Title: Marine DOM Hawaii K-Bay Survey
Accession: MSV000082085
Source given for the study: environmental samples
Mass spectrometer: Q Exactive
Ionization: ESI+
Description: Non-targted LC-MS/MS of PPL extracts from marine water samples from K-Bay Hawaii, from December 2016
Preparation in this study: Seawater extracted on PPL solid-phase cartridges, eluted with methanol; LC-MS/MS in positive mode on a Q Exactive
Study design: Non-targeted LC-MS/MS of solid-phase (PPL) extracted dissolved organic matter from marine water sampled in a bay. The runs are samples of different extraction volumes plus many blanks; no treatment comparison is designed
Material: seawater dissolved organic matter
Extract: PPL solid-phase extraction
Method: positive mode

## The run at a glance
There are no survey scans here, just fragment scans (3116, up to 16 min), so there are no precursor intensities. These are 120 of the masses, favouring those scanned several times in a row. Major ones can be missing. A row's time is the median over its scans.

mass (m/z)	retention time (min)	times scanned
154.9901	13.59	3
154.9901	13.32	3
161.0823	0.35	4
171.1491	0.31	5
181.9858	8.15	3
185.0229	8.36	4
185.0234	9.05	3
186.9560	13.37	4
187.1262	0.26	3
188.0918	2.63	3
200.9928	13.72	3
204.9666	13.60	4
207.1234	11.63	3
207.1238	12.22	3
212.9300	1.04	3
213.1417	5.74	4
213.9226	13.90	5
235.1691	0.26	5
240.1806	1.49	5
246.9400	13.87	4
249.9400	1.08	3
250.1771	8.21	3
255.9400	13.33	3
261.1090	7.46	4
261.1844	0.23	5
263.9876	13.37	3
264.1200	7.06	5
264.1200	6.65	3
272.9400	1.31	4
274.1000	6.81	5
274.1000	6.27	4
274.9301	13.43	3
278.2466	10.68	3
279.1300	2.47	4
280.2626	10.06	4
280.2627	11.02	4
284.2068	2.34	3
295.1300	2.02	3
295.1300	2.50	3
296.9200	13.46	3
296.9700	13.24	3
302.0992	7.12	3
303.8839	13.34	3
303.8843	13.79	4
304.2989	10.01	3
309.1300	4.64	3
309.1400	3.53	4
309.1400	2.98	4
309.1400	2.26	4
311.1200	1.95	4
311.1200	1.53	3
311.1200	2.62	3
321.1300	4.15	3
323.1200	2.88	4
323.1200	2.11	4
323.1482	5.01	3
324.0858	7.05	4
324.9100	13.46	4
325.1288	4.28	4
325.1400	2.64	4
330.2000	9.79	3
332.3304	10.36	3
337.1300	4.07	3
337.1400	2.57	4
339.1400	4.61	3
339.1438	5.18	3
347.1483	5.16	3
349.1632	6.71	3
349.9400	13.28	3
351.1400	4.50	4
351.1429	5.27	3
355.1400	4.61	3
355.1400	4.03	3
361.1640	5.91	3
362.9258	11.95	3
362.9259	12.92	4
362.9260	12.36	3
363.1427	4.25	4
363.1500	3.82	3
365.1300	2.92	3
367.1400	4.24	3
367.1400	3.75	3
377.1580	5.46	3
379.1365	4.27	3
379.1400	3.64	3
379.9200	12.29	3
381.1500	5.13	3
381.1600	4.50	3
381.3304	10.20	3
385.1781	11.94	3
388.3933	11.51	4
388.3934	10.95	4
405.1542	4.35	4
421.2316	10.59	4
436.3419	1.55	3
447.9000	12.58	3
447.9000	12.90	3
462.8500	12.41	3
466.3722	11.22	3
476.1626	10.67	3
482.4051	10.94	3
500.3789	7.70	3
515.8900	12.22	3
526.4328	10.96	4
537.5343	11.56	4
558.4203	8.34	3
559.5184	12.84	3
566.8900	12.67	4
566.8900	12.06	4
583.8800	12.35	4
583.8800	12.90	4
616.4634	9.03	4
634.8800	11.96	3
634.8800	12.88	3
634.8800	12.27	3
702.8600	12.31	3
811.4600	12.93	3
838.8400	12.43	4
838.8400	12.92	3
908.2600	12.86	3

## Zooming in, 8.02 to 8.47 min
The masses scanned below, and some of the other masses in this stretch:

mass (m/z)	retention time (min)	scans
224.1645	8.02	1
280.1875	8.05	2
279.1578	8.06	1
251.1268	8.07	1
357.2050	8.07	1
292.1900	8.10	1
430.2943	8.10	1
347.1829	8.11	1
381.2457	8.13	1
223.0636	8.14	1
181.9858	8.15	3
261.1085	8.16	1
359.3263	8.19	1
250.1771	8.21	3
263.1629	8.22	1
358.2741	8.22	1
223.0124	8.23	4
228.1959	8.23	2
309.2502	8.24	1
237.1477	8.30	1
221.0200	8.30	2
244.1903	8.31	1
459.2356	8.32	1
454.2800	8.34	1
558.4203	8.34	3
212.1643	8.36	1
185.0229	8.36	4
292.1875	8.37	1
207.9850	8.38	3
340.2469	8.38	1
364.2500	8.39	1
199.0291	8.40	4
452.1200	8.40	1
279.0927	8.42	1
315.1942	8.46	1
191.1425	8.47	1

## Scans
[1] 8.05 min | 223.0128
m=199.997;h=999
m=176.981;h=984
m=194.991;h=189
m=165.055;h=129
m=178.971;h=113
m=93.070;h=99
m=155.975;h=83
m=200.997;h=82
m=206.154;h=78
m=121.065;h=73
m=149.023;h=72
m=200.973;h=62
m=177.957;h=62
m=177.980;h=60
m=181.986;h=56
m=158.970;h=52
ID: Likely metal adduct ion.

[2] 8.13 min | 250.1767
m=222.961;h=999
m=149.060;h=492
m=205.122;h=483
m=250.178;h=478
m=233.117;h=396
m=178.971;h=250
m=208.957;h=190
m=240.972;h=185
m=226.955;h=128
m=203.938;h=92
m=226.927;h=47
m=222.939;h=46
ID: Best ion formula, uncertain: C13H25NNaO2+. Another ion of the same compound would help confirm this. Some main peaks are unassigned, so the spectrum may be mixed.

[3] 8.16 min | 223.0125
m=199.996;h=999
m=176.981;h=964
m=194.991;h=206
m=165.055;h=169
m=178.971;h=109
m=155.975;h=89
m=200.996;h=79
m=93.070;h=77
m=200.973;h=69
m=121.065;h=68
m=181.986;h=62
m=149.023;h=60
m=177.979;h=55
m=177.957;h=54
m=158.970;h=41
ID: Likely metal adduct ion.

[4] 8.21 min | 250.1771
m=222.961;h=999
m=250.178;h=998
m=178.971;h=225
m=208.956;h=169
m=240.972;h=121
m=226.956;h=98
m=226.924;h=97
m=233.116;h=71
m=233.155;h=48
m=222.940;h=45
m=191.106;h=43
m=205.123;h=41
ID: Ion formula C13H25NNaO2+; adduct and structure open. Another ion of the same compound would help confirm this. Some main peaks are unassigned, so the spectrum may be mixed.

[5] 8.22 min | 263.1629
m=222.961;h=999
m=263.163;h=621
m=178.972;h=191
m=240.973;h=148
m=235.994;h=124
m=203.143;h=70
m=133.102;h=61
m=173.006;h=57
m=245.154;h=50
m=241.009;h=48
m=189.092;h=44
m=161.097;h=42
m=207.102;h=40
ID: Ion formula C16H23O3+; adduct and structure open. A better scan would help confirm this. Some main peaks are unassigned, so the spectrum may be mixed.

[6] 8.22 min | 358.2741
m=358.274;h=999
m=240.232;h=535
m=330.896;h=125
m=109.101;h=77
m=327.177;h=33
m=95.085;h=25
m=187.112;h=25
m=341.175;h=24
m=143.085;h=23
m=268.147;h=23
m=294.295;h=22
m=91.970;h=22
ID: Best ion formula, uncertain: C23H36NO2+.
Peak formulas, by exact mass: m/z 358.274 precursor; m/z 240.232 C15H30NO+; m/z 187.112 C13H15O+; m/z 143.085 C11H11+; m/z 109.101 C8H13+; m/z 95.085 C7H11+

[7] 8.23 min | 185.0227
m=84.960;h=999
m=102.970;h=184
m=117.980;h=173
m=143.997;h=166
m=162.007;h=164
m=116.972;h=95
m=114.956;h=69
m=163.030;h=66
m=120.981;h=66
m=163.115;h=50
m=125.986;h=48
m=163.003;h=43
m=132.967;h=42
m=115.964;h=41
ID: Reads as calcium adduct ion (CaC5H9N2O3+).

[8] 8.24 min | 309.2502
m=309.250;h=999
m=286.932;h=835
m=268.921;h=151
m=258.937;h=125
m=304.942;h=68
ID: Ion formula C16H34N2NaO2+; adduct and structure open. Another ion of the same compound would help confirm this.

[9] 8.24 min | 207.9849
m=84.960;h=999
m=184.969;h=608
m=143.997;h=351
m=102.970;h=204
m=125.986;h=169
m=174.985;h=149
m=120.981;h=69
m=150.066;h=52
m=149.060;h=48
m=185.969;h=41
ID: Likely inorganic or metal-containing ion.

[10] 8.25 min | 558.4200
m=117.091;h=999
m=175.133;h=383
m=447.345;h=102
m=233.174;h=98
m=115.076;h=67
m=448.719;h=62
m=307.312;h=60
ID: Tentatively PPG (9), CC(O)COC(C)COC(C)COC(C)COC(C)COC(C)COC(C)COC(C)COC(C)CO (C27H56O10, [M+NH4]+). Likely class: Organooxygen compounds.
Peak formulas, by exact mass: m/z 233.174 C12H25O4+; m/z 175.133 C9H19O3+; m/z 117.091 C6H13O2+; m/z 115.076 C6H11O2+
Possible structures for C27H56O10 [M+NH4]+ (probability): PPG (9), CC(O)COC(C)COC(C)COC(C)COC(C)COC(C)COC(C)COC(C)COC(C)CO 0.66; not listed 0.34

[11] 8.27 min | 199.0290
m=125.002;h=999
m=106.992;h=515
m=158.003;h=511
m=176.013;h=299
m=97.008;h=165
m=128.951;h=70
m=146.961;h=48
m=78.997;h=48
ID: Reads as iron adduct ion (FeC7H13NO2+). A better scan would help confirm this.

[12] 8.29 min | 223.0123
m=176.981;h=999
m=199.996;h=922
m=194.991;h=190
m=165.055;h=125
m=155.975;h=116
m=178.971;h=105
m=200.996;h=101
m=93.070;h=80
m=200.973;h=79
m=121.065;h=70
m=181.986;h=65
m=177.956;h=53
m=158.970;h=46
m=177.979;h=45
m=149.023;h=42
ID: Likely metal adduct ion.

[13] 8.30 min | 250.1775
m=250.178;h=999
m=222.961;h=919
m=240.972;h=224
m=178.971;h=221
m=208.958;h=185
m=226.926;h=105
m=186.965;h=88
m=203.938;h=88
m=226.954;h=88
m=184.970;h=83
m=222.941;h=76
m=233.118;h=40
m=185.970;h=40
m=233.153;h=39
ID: Ion formula C13H25NNaO2+; adduct and structure open. Another ion of the same compound would help confirm this. Some main peaks are unassigned, so the spectrum may be mixed.

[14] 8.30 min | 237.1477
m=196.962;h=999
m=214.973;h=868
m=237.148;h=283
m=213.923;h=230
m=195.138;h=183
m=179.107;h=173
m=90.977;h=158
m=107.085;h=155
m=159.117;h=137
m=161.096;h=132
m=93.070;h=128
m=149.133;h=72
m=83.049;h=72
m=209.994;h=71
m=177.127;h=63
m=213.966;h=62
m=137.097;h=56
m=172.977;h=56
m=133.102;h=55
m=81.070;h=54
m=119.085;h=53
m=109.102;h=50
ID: Ion formula C14H21O3+; adduct and structure open. A better scan would help confirm this. Some main peaks are unassigned, so the spectrum may be mixed.

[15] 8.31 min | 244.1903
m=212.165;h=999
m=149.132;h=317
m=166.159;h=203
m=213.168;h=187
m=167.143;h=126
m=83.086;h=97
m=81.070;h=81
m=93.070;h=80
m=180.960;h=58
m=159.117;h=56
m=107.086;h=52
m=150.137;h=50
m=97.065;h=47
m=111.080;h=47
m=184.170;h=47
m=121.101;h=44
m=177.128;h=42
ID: Likely formula C13H25NO3 ([M+H]+, ion C13H26NO3+). Likely class: Fatty Acyls.
Peak formulas, by exact mass: m/z 212.165 C12H22NO2+ (CH4O lost); m/z 184.170 C11H22NO+ (C2H4O2 lost); m/z 177.128 C12H17O+; m/z 167.143 C11H19O+ (C2H7NO2 lost); m/z 166.159 C11H20N+ (C2H6O3 lost); m/z 159.117 C12H15+; m/z 149.132 C11H17+; m/z 121.101 C9H13+; m/z 111.080 C7H11O+; m/z 107.086 C8H11+; m/z 97.065 C6H9O+; m/z 93.070 C7H9+; m/z 83.086 C6H11+; m/z 81.070 C6H9+

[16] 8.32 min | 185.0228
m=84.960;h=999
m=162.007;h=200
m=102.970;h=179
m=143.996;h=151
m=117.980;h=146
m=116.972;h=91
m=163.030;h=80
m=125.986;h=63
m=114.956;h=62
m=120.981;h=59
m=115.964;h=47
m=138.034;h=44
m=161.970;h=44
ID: Reads as calcium adduct ion (CaC5H9N2O3+).

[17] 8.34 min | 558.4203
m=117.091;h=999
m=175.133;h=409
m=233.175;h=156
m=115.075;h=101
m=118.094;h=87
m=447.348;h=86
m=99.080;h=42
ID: Tentatively PPG (9), CC(O)COC(C)COC(C)COC(C)COC(C)COC(C)COC(C)COC(C)COC(C)CO (C27H56O10, [M+NH4]+). Likely class: Organooxygen compounds.
Peak formulas, by exact mass: m/z 233.175 C12H25O4+; m/z 175.133 C9H19O3+; m/z 117.091 C6H13O2+; m/z 115.075 C6H11O2+; m/z 99.080 C6H11O+
Possible structures for C27H56O10 [M+NH4]+ (probability): PPG (9), CC(O)COC(C)COC(C)COC(C)COC(C)COC(C)COC(C)COC(C)COC(C)CO 0.67; not listed 0.33

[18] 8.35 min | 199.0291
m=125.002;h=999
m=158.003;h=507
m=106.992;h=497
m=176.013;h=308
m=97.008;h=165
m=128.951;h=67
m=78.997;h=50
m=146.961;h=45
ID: Likely inorganic or metal-containing ion. A better scan would help confirm this.

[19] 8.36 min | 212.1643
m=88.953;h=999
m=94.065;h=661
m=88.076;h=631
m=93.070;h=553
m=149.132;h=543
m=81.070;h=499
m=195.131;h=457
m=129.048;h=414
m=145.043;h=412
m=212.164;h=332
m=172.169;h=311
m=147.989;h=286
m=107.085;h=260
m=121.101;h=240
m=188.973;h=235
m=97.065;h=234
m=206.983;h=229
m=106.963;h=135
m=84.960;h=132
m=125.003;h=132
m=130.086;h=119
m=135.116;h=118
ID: Ion formula C12H22NO2+; adduct and structure open.
Peak formulas, by exact mass: m/z 212.164 precursor; m/z 149.132 C11H17+ (CH5NO2 lost); m/z 135.116 C10H15+ (C2H7NO2 lost); m/z 130.086 C6H12NO2+ (C6H10 lost); m/z 121.101 C9H13+ (C3H9NO2 lost); m/z 107.085 C8H11+; m/z 97.065 C6H9O+; m/z 94.065 C6H8N+; m/z 93.070 C7H9+; m/z 88.076 C4H10NO+; m/z 81.070 C6H9+
Possible structures for C12H21NO2 [M+H]+ (probability): azacyclotridecane-2,13-dione, O=C1CCCCCCCCCCC(=O)N1 0.10; not listed 0.90

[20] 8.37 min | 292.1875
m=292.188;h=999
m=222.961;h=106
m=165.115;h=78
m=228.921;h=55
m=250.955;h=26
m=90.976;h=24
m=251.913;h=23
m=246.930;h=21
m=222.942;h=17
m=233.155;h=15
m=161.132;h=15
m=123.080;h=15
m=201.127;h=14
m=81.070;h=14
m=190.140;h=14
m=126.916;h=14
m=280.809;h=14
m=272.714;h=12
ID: Ion formula C15H27NNaO3+; adduct and structure open. Another ion of the same compound would help confirm this.

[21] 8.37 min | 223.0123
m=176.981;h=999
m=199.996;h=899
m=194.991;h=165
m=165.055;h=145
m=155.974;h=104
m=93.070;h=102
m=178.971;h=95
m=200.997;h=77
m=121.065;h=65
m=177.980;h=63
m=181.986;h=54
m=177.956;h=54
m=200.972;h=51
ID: Likely metal adduct ion.

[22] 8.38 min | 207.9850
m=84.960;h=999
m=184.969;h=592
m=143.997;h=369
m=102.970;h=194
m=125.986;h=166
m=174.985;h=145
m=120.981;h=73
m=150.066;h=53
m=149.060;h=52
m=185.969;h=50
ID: Likely inorganic or metal-containing ion.

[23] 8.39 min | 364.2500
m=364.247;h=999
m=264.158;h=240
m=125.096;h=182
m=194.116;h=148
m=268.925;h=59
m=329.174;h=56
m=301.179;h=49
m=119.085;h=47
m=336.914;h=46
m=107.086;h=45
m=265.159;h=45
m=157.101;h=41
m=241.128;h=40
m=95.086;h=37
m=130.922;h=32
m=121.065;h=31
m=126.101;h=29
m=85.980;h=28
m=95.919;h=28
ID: By mass alone: 157.101 C12H13+, 125.096 C8H13O+, 121.065 C8H9O+, 119.085 C9H11+, 107.086 C8H11+, 95.086 C7H11+.

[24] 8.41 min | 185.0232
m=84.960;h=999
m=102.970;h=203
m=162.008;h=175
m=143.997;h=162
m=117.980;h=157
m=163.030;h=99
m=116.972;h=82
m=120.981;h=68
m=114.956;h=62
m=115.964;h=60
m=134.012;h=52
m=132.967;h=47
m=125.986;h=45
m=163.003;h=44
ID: Reads as calcium adduct ion (CaC5H9N2O3+).

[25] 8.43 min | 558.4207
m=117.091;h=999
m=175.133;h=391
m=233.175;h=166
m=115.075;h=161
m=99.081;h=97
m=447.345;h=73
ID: Tentatively PPG (9), CC(O)COC(C)COC(C)COC(C)COC(C)COC(C)COC(C)COC(C)COC(C)CO (C27H56O10, [M+NH4]+). Likely class: Organooxygen compounds.
Peak formulas, by exact mass: m/z 233.175 C12H25O4+; m/z 175.133 C9H19O3+; m/z 117.091 C6H13O2+; m/z 115.075 C6H11O2+; m/z 99.081 C6H11O+
Possible structures for C27H56O10 [M+NH4]+ (probability): PPG (9), CC(O)COC(C)COC(C)COC(C)COC(C)COC(C)COC(C)COC(C)COC(C)CO 0.66; not listed 0.34

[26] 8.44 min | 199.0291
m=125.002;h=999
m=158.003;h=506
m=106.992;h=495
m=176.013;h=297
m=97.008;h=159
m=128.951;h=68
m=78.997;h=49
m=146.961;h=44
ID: Likely inorganic or metal-containing ion. A better scan would help confirm this.

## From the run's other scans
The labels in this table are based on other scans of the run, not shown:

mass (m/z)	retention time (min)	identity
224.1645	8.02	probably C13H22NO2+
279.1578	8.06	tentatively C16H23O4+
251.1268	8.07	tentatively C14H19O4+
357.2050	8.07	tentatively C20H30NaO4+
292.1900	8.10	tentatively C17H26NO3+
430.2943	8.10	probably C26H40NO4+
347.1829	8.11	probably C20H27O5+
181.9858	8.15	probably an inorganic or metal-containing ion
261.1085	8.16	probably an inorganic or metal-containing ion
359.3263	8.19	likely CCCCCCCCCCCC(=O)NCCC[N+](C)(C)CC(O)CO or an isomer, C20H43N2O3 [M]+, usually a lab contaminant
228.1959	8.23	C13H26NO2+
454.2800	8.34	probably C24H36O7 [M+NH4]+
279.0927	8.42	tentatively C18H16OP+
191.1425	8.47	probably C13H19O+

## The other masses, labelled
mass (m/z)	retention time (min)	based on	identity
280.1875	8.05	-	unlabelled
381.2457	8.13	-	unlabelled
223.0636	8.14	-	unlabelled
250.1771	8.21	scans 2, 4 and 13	tentatively C13H25NNaO2+ (the spectrum may be mixed)
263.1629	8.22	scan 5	probably C16H23O3+ (the spectrum may be mixed)
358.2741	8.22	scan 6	tentatively C23H36NO2+
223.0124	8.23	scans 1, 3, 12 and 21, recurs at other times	probably a metal adduct ion (perhaps background, or a peak's tail)
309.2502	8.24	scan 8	probably C16H34N2NaO2+
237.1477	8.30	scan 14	probably C14H21O3+ (the spectrum may be mixed)
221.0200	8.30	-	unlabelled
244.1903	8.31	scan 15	probably C13H25NO3 [M+H]+
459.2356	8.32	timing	probably [M+Na]+ of the molecule that gives 454.2800 (C24H36O7)
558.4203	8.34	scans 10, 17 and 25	tentatively PPG (9), C27H56O10 [M+NH4]+, usually a lab contaminant
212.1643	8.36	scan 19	C12H22NO2+
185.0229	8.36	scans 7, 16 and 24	probably a calcium adduct ion
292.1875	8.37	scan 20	probably C15H27NNaO3+
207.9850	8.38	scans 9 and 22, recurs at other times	probably an inorganic or metal-containing ion (perhaps background, or a peak's tail)
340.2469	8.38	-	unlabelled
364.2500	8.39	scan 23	unlabelled
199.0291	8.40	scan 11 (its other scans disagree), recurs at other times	probably an iron adduct ion (perhaps background, or a peak's tail)
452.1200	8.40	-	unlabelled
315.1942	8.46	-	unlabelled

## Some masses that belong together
- At 8.34 min, 2 masses probably come from one molecule, C24H36O7: 454.2800 [M+NH4]+ and 459.2356 [M+Na]+.